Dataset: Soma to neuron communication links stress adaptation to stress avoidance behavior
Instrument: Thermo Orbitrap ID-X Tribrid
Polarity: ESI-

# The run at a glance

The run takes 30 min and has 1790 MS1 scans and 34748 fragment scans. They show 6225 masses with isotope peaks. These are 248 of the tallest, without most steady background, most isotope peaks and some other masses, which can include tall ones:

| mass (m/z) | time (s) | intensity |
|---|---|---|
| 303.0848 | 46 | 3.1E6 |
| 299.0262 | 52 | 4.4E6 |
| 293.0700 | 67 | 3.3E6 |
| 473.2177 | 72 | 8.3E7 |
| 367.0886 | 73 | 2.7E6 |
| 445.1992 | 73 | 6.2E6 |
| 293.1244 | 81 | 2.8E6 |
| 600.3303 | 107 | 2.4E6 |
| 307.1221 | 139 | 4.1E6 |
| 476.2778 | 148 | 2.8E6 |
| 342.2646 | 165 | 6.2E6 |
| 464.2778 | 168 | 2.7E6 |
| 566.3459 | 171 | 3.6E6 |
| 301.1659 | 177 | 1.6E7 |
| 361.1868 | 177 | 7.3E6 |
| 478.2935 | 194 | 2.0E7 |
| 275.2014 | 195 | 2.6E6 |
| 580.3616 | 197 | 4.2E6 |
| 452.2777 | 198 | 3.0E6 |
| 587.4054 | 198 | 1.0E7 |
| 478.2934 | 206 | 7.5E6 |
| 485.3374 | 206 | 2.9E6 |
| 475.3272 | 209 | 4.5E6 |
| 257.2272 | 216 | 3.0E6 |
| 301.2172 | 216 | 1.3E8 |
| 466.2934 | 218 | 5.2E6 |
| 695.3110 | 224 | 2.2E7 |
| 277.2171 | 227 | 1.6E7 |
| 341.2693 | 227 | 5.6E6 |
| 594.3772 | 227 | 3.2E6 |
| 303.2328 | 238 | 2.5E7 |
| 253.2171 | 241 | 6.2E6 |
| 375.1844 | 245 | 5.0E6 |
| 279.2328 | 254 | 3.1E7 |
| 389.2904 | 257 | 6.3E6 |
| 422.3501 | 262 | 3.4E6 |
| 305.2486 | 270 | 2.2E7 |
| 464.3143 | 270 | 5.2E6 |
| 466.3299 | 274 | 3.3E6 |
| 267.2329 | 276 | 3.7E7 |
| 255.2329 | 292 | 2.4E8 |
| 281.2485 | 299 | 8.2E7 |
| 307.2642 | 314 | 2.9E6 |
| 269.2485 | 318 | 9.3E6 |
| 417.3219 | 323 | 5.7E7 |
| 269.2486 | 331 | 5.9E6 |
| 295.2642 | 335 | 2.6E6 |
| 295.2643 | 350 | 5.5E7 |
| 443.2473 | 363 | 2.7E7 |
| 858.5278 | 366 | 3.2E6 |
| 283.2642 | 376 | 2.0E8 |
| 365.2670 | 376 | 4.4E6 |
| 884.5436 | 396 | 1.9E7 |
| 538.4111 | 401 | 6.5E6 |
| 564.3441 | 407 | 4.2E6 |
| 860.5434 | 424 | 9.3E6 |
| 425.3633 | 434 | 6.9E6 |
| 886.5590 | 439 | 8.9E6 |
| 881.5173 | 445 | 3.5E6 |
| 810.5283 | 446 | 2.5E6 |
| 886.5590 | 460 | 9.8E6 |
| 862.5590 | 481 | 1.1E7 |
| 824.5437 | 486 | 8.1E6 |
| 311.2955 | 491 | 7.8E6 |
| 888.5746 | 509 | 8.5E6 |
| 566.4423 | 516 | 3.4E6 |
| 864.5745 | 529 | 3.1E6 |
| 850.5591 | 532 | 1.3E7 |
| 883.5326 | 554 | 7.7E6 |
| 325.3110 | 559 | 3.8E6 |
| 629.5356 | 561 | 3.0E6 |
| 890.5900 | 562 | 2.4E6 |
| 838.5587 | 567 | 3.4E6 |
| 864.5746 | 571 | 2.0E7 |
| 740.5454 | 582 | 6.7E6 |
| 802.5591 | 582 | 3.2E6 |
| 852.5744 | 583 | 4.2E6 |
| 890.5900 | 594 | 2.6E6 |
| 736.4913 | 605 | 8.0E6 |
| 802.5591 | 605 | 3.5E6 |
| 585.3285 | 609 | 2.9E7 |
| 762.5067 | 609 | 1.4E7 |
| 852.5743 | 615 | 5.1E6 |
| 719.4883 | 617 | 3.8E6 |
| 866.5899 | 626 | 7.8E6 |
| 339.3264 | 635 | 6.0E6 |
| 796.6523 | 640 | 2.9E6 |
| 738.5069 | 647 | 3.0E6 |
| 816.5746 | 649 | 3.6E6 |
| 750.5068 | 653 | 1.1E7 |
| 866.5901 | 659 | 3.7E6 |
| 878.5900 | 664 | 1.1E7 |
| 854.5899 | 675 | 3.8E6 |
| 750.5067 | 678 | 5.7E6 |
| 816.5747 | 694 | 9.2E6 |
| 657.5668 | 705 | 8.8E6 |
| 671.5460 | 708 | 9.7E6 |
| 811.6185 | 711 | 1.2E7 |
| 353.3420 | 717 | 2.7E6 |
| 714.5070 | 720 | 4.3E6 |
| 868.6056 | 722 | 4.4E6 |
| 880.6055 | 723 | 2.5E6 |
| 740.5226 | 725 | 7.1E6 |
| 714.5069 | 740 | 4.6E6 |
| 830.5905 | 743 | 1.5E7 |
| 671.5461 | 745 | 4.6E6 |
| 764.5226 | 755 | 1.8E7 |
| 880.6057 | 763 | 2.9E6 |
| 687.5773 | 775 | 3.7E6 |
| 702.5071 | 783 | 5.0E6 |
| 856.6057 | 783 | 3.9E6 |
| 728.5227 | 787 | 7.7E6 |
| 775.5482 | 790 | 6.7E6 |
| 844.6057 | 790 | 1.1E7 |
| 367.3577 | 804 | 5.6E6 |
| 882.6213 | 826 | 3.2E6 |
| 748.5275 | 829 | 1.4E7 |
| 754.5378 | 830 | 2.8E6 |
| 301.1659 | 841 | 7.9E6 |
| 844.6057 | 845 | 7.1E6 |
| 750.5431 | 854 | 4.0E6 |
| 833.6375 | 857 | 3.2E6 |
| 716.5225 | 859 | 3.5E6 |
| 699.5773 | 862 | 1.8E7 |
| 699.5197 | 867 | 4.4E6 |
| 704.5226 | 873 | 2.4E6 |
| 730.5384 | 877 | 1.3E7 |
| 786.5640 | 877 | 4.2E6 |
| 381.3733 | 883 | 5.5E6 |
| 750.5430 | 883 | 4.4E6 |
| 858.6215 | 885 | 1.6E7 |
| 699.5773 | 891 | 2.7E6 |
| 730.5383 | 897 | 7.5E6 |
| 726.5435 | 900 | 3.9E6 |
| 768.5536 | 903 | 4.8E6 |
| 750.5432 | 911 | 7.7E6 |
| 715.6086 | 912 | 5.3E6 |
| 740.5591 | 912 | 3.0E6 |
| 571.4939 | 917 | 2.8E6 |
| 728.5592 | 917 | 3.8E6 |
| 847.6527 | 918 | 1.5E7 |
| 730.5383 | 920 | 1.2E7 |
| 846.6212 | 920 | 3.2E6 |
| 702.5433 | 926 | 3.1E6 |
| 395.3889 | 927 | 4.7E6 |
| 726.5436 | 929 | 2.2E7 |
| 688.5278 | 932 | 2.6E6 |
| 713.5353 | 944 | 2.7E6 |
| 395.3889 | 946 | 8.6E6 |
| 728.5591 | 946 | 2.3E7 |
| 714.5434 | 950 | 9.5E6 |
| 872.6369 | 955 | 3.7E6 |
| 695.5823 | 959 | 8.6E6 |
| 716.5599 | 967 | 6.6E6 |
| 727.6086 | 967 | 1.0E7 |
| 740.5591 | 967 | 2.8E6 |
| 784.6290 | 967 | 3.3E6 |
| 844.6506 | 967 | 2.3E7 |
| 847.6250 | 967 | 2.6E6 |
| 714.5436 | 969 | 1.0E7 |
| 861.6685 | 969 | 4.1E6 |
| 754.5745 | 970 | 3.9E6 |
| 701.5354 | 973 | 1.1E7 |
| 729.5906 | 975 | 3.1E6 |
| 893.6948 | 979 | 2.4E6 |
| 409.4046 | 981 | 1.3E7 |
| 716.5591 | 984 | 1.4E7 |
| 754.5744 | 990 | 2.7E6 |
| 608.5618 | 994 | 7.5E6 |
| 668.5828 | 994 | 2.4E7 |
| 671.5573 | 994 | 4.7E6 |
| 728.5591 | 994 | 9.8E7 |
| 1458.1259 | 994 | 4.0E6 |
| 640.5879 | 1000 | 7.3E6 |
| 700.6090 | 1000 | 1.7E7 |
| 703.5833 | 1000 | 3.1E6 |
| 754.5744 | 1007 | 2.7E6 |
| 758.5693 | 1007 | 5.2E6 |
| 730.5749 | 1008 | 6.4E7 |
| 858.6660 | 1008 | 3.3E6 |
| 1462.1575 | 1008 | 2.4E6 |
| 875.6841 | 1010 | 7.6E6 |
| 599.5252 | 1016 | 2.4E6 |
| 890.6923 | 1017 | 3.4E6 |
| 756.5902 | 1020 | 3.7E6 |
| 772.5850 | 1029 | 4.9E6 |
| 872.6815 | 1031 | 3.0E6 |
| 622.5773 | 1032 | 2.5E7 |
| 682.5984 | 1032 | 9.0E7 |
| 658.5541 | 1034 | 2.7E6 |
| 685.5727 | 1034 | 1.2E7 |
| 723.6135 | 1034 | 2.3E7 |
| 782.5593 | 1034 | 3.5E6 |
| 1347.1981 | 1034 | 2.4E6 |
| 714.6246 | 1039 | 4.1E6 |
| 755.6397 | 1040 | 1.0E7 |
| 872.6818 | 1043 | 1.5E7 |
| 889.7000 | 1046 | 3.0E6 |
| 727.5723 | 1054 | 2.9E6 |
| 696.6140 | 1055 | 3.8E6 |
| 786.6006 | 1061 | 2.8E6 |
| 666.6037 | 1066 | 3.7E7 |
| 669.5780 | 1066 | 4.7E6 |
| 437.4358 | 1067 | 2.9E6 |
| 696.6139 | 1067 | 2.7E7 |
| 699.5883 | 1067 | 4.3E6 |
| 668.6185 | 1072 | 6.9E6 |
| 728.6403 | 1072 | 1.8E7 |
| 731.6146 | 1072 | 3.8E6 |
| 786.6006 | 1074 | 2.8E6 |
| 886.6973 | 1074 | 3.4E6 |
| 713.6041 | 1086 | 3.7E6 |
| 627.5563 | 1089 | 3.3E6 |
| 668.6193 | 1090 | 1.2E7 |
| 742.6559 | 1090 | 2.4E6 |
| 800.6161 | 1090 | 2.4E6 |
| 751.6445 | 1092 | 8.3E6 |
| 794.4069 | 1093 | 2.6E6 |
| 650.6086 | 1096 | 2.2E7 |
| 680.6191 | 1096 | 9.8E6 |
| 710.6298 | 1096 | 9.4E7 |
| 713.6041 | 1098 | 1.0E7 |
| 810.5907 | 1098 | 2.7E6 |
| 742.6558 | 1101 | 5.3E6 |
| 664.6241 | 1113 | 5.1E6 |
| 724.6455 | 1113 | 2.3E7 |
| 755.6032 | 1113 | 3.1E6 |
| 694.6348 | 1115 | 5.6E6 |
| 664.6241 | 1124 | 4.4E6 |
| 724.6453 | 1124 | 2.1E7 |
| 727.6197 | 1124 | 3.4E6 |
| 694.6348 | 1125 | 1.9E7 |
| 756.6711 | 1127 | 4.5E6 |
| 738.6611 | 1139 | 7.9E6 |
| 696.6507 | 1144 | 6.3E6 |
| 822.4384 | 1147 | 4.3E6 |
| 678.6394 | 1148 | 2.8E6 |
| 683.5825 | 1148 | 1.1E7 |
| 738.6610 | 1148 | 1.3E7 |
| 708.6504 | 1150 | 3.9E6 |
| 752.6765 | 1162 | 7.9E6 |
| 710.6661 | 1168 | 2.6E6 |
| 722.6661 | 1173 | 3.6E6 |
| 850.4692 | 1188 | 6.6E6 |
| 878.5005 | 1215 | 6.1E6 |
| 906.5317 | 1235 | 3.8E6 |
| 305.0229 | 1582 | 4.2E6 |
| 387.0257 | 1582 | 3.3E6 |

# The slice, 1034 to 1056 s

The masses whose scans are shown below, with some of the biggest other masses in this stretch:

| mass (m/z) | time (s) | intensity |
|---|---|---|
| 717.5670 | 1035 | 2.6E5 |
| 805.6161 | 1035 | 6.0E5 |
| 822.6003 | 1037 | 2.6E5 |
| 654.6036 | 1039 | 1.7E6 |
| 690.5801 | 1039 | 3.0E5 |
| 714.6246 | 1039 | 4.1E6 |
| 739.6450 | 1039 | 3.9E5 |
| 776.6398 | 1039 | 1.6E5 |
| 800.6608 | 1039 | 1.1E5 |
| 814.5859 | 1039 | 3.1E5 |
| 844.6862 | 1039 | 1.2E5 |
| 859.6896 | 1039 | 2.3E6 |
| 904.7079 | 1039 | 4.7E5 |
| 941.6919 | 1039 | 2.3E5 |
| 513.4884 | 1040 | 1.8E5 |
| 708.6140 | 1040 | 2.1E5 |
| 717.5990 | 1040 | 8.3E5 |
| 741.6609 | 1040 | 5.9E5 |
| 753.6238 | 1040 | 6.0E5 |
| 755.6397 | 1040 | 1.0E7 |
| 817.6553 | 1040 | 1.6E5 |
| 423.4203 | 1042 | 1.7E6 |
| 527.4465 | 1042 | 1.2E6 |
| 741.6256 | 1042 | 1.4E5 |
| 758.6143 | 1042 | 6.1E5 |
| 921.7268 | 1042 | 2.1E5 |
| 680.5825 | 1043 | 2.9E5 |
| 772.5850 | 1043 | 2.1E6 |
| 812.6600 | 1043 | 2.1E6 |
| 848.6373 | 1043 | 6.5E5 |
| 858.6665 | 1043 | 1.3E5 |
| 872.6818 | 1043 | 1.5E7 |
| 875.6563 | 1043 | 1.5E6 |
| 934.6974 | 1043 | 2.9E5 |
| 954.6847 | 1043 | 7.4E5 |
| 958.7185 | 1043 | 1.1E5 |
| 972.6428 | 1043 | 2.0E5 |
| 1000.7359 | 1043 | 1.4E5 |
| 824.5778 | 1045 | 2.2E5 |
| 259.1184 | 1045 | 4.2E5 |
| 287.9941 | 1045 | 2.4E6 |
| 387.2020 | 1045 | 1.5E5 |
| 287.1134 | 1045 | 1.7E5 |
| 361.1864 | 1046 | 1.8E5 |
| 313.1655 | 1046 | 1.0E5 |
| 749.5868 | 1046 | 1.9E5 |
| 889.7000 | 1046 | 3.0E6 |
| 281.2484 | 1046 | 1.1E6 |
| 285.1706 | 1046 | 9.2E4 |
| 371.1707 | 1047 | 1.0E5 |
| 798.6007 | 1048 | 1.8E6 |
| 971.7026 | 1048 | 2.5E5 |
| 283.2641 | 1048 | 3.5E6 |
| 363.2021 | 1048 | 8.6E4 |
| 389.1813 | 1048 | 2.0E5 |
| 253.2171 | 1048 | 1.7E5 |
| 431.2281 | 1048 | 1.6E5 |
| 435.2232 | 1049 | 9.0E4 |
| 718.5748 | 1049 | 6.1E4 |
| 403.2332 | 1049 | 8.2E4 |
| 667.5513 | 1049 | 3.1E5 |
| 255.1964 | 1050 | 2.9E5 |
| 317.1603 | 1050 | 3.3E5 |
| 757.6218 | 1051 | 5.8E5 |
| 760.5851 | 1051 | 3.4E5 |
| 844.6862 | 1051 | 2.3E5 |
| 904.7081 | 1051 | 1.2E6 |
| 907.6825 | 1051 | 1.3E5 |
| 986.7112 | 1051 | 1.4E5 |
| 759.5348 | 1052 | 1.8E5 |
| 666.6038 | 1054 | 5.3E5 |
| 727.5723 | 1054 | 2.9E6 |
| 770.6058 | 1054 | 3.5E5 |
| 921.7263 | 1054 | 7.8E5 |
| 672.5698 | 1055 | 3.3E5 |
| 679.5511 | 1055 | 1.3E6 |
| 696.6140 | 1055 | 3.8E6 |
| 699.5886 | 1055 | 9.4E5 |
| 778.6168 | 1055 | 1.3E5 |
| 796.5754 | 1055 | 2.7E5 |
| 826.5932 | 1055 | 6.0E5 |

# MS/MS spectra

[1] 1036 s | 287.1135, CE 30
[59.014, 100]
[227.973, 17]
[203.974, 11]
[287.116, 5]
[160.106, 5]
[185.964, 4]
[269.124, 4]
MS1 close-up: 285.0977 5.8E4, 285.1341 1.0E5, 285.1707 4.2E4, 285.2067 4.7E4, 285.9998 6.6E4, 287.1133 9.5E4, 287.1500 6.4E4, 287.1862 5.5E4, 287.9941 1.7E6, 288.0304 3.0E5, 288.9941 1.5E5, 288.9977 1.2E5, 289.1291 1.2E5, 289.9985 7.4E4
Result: Ion formula probably C13H19O7-. (p = 0.56) The spectrum may be mixed.
Fragment ions:
  59.014 C2H3O2-
  287.116 C13H19O7- (precursor)

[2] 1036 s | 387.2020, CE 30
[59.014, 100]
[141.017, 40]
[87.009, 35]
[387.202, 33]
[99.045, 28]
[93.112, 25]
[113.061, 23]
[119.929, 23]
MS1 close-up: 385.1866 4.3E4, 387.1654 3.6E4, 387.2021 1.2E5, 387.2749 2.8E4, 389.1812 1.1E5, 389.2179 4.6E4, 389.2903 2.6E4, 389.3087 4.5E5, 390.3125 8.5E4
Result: Ion formula probably C19H31O8-. (p = 0.57).
Fragment ions:
  59.014 C2H3O2-
  87.009 C3H3O3-
  99.045 C5H7O2-
  113.061 C6H9O2-
  387.202 C19H31O8- (precursor)

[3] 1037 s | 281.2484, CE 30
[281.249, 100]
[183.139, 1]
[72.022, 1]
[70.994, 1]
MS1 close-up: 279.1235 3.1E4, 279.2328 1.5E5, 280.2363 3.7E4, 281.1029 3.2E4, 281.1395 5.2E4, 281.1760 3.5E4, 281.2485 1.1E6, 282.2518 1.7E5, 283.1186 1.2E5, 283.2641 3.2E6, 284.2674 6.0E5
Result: Ion formula probably C18H33O2-. May be an in-source fragment. (p = 0.89).
Fragment ions:
  183.139 C11H19O2- loss of C7H14
  281.249 C18H33O2- (precursor)

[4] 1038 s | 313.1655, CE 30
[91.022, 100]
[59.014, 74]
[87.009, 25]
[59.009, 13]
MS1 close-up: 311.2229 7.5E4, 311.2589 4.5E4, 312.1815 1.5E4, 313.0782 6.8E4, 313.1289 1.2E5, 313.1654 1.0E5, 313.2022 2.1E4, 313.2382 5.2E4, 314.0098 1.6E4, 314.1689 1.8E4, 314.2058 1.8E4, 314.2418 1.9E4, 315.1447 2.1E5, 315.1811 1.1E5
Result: Ion formula probably C16H25O6-. A better scan would help confirm this. The spectrum may be mixed.

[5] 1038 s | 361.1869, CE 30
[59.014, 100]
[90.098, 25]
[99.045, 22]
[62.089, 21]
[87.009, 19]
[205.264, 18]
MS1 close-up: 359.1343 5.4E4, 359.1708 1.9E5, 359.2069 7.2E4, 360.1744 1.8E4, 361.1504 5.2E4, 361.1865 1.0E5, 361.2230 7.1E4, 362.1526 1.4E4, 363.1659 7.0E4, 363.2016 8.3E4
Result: Ion formula probably C17H29O8-. (p = 0.62) The spectrum may be mixed.
Fragment ions:
  59.014 C2H3O2-
  87.009 C3H3O3-
  99.045 C5H7O2-

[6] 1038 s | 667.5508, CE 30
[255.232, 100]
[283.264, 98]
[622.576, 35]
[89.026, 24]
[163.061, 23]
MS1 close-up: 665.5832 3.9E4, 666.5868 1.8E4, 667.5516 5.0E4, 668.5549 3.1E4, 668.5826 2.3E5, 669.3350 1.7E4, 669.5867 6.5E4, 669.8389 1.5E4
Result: Ion formula probably C40H75O7-. A better scan would help confirm this. (p = 0.78).
Fragment ions:
  163.061 C6H11O5-
  255.232 C16H31O2-
  283.264 C18H35O2-

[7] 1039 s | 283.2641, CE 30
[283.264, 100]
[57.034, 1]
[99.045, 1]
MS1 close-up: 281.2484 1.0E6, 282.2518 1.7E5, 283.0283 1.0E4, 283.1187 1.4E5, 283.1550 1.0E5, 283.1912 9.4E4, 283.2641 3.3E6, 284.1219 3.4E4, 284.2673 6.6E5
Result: The ion is C18H35O2-. A better scan would help confirm this. (p = 0.96).
Fragment ions:
  57.034 C3H5O-
  99.045 C5H7O2-
  283.264 C18H35O2- (precursor)

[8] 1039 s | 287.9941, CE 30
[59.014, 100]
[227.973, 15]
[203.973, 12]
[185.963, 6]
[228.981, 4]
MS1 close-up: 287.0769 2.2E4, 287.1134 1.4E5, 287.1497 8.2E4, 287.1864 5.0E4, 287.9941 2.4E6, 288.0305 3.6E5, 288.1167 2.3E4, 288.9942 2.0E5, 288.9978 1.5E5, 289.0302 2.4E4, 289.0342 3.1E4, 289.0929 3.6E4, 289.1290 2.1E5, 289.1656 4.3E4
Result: Mass differences fit C2H4O2 to 227.973. Formula candidates: C8H8N3O5P2- 0.65. The first would be C8H9N3O5P2 as [M-H]-. If C8H8N3O5P2-: peaks explained: 227.973 C6H4N3O3P2-, 203.973 C4H4N3O3P2-, 59.014 C2H3O2-. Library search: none.

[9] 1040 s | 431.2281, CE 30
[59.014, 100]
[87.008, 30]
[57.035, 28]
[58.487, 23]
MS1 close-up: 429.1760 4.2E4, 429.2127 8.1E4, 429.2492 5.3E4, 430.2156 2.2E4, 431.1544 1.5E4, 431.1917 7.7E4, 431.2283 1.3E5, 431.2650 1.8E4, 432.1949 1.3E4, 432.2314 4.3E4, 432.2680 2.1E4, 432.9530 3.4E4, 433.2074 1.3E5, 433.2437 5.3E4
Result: The ion is C21H35O9-. (p = 1.00).
Fragment ions:
  57.035 C3H5O-
  59.014 C2H3O2-
  87.008 C3H3O3-

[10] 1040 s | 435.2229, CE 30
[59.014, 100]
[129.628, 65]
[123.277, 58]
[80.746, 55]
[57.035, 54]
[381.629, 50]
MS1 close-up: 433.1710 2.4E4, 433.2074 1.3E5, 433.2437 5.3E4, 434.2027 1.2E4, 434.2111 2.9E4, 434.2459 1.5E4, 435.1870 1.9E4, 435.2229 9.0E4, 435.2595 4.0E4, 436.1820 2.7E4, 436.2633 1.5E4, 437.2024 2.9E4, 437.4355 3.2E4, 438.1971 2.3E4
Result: Ion formula probably C20H35O10-. A better scan would help confirm this. Much of the strong signal is not assigned to this ion.

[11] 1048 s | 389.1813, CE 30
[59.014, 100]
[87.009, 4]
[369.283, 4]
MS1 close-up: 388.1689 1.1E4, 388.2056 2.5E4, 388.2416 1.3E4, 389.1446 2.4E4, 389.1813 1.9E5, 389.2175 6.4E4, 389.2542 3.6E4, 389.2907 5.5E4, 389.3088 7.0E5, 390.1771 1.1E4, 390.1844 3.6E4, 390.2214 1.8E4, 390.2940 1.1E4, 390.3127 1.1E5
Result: Ion formula probably C18H29O9-. (p = 0.67) The spectrum may be mixed.
Fragment ions:
  59.014 C2H3O2-

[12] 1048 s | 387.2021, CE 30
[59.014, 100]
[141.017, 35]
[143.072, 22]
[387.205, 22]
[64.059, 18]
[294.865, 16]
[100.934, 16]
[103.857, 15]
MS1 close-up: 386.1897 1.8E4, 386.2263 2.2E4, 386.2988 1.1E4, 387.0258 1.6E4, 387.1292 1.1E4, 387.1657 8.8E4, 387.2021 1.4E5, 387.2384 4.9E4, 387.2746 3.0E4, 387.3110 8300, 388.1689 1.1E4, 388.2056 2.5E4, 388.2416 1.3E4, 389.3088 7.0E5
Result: The ion is C19H31O8-. A better scan would help confirm this. (p = 0.90) The spectrum may be mixed.
Fragment ions:
  59.014 C2H3O2-
  143.072 C7H11O3-
  387.205 C19H31O8- (precursor)

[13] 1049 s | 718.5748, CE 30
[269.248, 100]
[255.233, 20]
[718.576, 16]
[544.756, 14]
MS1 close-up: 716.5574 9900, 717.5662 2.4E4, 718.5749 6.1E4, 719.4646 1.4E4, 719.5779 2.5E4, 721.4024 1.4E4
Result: Probably PE O-35:0, C40H82NO7P, as [M-H]-. (p = 0.70).
Fragment ions:
  255.233 C16H31O2-
  269.248 C17H33O2-
  718.576 C40H81NO7P- (precursor)

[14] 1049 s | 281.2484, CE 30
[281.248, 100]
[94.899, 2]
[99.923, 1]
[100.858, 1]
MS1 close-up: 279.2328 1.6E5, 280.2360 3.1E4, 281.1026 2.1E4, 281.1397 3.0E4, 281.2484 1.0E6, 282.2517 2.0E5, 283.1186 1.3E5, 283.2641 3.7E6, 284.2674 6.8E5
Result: The ion is C18H33O2-. May be an in-source fragment.

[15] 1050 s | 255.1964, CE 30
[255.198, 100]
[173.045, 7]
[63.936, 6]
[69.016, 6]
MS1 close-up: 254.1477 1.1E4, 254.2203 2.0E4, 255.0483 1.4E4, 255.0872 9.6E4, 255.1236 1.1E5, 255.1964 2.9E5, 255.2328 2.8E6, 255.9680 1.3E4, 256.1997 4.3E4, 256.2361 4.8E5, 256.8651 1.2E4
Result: The ion is C15H27O3-. A better scan would help confirm this. The spectrum may be mixed.

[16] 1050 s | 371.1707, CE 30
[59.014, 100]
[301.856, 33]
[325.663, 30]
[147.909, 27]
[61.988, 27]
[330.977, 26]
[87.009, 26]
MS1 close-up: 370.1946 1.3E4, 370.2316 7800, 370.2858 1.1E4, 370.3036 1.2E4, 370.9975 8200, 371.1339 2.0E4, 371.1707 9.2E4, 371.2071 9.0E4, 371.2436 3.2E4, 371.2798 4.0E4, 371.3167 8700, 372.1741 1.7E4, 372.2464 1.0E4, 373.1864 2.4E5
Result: Ion formula probably C18H27O8-. The spectrum may be mixed.

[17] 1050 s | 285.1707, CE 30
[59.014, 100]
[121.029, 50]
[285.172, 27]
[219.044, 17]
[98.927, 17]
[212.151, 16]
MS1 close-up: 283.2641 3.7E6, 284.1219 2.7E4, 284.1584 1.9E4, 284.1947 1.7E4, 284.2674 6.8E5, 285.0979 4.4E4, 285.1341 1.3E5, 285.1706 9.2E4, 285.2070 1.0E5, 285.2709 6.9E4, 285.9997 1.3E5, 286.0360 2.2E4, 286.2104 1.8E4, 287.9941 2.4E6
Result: Ion formula probably C15H25O5-. (p = 0.57) The spectrum may be mixed.
Fragment ions:
  59.014 C2H3O2-
  121.029 C7H5O2-
  285.172 C15H25O5- (precursor)

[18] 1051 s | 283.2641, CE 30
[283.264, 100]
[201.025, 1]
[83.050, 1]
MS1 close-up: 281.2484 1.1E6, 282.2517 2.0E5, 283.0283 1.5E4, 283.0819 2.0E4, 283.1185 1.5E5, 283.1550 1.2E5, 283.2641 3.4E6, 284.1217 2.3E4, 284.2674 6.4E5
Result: The ion is C18H35O2-. A better scan would help confirm this.

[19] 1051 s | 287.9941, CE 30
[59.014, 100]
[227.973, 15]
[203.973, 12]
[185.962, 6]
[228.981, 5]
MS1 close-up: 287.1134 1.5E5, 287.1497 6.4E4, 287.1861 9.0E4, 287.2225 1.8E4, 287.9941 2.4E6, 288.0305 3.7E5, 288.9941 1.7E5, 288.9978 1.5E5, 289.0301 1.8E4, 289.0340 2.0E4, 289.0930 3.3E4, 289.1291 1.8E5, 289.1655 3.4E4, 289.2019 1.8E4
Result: Mass differences fit C2H4O2 to 227.973. Formula candidates: C8H8N3O5P2- 0.43. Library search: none.

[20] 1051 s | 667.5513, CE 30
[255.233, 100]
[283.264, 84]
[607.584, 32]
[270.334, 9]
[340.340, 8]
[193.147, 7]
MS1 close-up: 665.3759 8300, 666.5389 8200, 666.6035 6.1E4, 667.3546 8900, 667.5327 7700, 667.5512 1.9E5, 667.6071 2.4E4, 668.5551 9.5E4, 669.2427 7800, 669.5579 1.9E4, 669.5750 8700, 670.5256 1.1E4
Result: Ion formula probably C40H75O7-. A better scan would help confirm this. (p = 0.78).
Fragment ions:
  255.233 C16H31O2-
  283.264 C18H35O2-

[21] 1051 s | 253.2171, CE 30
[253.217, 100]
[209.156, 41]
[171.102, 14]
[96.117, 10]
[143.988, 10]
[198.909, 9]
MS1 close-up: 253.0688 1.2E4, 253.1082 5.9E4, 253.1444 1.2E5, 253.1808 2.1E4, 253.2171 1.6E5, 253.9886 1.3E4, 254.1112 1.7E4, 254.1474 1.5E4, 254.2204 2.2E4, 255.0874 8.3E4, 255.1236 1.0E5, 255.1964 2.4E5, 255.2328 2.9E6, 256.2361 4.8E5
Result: The ion is C16H29O2-. May be an in-source fragment. The spectrum may be mixed.

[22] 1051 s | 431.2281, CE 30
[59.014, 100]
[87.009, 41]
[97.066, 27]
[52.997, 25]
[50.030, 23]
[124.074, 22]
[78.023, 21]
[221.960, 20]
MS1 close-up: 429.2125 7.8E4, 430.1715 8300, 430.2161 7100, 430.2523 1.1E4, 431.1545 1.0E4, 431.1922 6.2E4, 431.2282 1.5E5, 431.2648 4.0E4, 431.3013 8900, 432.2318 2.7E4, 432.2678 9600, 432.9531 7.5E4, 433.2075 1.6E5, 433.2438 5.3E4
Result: The ion is C21H35O9-. A better scan would help confirm this. (p = 0.98).
Fragment ions:
  59.014 C2H3O2-
  87.009 C3H3O3-
  97.066 C6H9O-

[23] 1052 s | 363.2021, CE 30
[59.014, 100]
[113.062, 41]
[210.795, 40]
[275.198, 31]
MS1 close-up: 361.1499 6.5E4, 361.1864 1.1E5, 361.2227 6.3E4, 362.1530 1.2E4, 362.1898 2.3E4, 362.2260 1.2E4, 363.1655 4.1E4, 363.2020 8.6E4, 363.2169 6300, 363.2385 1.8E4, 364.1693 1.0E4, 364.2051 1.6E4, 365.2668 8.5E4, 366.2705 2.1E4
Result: Ion formula probably C17H31O8-. (p = 0.79).
Fragment ions:
  59.014 C2H3O2-
  113.062 C6H9O2-

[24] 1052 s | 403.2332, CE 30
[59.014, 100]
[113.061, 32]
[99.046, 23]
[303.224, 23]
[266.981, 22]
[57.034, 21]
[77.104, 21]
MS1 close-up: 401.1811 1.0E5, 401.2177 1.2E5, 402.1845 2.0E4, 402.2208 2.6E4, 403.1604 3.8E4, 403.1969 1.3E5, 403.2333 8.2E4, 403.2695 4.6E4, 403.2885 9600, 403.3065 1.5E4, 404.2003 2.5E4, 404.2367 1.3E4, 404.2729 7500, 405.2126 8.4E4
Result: The ion is C20H35O8-. (p = 0.99).
Fragment ions:
  57.034 C3H5O-
  59.014 C2H3O2-
  99.046 C5H7O2-
  113.061 C6H9O2-

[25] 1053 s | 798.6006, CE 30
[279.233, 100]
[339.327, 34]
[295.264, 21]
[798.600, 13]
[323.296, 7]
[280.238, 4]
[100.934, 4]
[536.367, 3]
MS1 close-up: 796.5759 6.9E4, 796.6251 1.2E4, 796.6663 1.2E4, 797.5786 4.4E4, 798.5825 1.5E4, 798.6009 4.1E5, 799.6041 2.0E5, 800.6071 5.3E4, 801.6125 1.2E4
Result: [M-H]- of PE 18:2_22:0, C45H86NO8P (rule-based lipid annotation). Double-bond positions are not determined.
Fragment ions:
  279.233 C18H31O2-
  295.264 C19H35O2-
  323.296 C21H39O2-
  339.327 C22H43O2-
  798.600 C45H85NO8P- (precursor)

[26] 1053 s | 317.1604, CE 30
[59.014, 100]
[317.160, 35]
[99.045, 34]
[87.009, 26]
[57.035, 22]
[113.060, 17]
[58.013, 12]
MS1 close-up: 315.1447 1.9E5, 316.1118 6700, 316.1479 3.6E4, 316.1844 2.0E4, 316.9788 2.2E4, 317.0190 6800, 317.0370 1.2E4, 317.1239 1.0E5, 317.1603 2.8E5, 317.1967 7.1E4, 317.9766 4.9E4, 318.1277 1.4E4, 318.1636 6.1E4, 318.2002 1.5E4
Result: The ion is C15H25O7-. (p = 0.92).
Fragment ions:
  57.035 C3H5O-
  59.014 C2H3O2-
  87.009 C3H3O3-
  99.045 C5H7O2-
  113.060 C6H9O2-
  317.160 C15H25O7- (precursor)

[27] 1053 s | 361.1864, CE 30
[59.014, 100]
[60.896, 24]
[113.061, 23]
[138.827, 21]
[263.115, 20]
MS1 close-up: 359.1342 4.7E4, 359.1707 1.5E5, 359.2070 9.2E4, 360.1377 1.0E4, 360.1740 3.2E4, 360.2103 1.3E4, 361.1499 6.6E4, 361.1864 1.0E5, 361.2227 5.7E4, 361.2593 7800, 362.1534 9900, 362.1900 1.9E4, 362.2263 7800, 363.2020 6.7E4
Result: The ion is C17H29O8-. (p = 0.96).
Fragment ions:
  59.014 C2H3O2-
  113.061 C6H9O2-

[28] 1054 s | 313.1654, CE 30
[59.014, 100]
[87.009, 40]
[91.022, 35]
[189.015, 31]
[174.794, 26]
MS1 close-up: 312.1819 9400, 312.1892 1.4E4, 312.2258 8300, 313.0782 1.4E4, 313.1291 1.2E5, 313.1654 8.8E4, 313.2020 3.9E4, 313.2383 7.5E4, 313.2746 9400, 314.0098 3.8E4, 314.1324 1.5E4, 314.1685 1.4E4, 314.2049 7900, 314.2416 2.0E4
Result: Ion formula probably C16H25O6-. (p = 0.86) The spectrum may be mixed.
Fragment ions:
  59.014 C2H3O2-
  87.009 C3H3O3-

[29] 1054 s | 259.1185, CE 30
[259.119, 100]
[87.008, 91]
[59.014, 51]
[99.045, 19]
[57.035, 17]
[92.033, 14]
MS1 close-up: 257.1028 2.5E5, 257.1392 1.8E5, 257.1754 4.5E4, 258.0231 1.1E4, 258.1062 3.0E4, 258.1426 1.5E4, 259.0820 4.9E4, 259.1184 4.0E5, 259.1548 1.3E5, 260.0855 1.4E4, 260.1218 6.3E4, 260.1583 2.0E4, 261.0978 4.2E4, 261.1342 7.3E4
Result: The ion is C12H19O6-. (p = 0.99).
Fragment ions:
  57.035 C3H5O-
  59.014 C2H3O2-
  87.008 C3H3O3-
  99.045 C5H7O2-
  259.119 C12H19O6- (precursor)

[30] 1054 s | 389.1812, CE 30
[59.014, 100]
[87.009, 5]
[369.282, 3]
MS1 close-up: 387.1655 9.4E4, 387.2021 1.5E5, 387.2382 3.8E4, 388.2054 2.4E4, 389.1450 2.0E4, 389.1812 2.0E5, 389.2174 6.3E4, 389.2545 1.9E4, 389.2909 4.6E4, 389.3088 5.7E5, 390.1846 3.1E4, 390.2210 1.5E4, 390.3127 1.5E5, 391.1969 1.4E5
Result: Ion formula probably C18H29O9-. (p = 0.67) The spectrum may be mixed.
Fragment ions:
  59.014 C2H3O2-
  87.009 C3H3O3-

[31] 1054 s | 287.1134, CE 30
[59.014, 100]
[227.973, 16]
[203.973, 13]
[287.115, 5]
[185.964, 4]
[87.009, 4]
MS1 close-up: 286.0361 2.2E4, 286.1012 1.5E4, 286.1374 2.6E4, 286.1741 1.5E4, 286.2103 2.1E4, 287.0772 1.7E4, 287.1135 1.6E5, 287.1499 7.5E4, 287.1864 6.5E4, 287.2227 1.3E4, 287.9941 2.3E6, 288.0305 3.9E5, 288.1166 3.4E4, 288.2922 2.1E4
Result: Ion formula probably C13H19O7-. (p = 0.56) The spectrum may be mixed.
Fragment ions:
  59.014 C2H3O2-
  287.115 C13H19O7- (precursor)

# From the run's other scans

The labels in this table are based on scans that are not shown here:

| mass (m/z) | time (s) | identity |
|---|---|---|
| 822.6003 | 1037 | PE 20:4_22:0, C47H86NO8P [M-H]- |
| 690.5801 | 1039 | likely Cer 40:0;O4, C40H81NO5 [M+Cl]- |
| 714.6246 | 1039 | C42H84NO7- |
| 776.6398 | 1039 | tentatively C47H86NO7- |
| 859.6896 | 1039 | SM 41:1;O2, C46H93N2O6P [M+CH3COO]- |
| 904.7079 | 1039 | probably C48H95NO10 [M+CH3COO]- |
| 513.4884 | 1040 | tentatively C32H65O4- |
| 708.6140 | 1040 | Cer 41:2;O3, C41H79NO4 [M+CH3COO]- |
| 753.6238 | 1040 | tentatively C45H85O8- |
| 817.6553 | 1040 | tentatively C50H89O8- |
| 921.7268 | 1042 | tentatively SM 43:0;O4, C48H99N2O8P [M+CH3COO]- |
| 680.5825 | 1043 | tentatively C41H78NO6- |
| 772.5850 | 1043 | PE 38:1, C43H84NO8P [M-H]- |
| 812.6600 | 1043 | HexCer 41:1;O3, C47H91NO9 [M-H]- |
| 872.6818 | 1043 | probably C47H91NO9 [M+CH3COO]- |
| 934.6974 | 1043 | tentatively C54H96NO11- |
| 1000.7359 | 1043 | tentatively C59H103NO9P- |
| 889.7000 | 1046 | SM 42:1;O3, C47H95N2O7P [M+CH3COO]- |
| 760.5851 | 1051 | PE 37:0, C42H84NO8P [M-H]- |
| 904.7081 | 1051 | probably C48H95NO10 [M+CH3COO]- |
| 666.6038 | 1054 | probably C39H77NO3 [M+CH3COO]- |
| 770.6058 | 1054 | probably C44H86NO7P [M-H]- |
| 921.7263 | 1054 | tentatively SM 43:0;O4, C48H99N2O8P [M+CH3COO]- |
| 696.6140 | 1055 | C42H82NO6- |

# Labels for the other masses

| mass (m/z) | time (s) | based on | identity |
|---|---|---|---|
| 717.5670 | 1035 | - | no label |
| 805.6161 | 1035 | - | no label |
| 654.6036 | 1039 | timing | probably [M-H]- of the molecule that gives 690.5801 (likely Cer 40:0;O4) |
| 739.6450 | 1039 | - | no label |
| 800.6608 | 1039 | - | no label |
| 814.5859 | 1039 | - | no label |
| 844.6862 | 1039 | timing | probably [M-H]- of the molecule that gives 904.7079 (C48H95NO10) |
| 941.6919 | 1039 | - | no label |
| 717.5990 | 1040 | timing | probably [M+NO3]- of the molecule that gives 690.5801 (likely Cer 40:0;O4) |
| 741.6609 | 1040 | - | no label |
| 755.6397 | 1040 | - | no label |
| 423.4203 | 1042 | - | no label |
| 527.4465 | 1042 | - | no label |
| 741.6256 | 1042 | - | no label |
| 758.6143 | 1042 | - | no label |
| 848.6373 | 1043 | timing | probably [M+Cl]- of the molecule that gives 812.6600 (HexCer 41:1;O3) |
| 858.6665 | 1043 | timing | probably [M+HCOO]- of the molecule that gives 812.6600 (HexCer 41:1;O3) |
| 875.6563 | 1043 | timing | probably [M+NO3]- of the molecule that gives 812.6600 (HexCer 41:1;O3) |
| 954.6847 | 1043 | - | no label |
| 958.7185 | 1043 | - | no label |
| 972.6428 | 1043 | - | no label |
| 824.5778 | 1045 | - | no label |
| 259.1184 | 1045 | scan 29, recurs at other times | C12H19O6- (perhaps background, or a peak's tail) |
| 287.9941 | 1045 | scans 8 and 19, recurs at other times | no label (perhaps background, or a peak's tail) |
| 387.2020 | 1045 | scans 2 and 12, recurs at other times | tentatively C19H31O8- (perhaps background, or a peak's tail) |
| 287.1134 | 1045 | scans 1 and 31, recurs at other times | tentatively C13H19O7- (the spectrum may be mixed) (perhaps background, or a peak's tail) |
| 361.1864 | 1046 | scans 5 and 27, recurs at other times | tentatively C17H29O8- (the spectrum may be mixed) (perhaps background, or a peak's tail) |
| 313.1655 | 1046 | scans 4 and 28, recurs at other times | tentatively C16H25O6- (the spectrum may be mixed) (perhaps background, or a peak's tail) |
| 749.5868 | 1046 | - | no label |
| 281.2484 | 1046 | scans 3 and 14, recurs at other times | tentatively C18H33O2- (perhaps background, or a peak's tail) |
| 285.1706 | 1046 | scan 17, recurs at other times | tentatively C15H25O5- (the spectrum may be mixed) (perhaps background, or a peak's tail) |
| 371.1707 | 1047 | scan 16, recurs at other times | tentatively C18H27O8- (the spectrum may be mixed) (perhaps background, or a peak's tail) |
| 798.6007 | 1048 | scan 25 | PE 18:2_22:0, C45H86NO8P [M-H]- |
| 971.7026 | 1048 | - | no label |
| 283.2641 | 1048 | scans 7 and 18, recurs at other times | probably C18H35O2- (perhaps background, or a peak's tail) |
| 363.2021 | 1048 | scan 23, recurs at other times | tentatively C17H31O8- (perhaps background, or a peak's tail) |
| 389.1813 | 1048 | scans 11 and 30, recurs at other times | tentatively C18H29O9- (the spectrum may be mixed) (perhaps background, or a peak's tail) |
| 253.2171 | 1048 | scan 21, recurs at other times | probably C16H29O2- (the spectrum may be mixed) (perhaps background, or a peak's tail) |
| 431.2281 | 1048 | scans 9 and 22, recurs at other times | C21H35O9- (perhaps background, or a peak's tail) |
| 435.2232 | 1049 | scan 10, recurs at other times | tentatively C20H35O10- (the spectrum may be mixed) (perhaps background, or a peak's tail) |
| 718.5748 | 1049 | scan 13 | likely PE O-35:0, C40H82NO7P [M-H]- |
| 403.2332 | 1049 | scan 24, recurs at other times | C20H35O8- (perhaps background, or a peak's tail) |
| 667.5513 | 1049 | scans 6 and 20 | tentatively C40H75O7- |
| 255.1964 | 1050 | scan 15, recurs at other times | probably C15H27O3- (the spectrum may be mixed) (perhaps background, or a peak's tail) |
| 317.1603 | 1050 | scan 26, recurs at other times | C15H25O7- (perhaps background, or a peak's tail) |
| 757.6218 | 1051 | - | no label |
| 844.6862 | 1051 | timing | probably [M-H]- of the molecule that gives 904.7081 (C48H95NO10) |
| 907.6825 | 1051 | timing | probably [M+NO3]- of the molecule that gives 904.7081 (C48H95NO10) |
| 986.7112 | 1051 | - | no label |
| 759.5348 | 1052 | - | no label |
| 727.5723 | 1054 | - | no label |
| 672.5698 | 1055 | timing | probably [M+Cl]- of the molecule that gives 696.6140 (C40H79NO4) |
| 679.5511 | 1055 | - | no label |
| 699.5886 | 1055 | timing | probably [M+NO3]- of the molecule that gives 696.6140 (C40H79NO4) |
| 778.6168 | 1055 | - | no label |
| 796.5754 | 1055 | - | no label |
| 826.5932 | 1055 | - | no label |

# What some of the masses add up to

- At 1039 s, 3 masses probably come from one molecule, likely Cer 40:0;O4 (C40H81NO5): 690.5801 [M+Cl]-, 654.6036 [M-H]- and 717.5990 [M+NO3]-.
- At 1039 s, 2 masses probably come from one molecule, C48H95NO10: 904.7079 [M+CH3COO]- and 844.6862 [M-H]-.
- At 1043 s, 4 masses probably come from one molecule, HexCer 41:1;O3 (C47H91NO9): 812.6600 [M-H]-, 858.6665 [M+HCOO]-, 848.6373 [M+Cl]- and 875.6563 [M+NO3]-.
- At 1051 s, 3 masses probably come from one molecule, C48H95NO10: 904.7081 [M+CH3COO]-, 844.6862 [M-H]- and 907.6825 [M+NO3]-.
- At 1055 s, 3 masses probably come from one molecule, C40H79NO4: 696.6140 [M+CH3COO]-, 672.5698 [M+Cl]- and 699.5886 [M+NO3]-.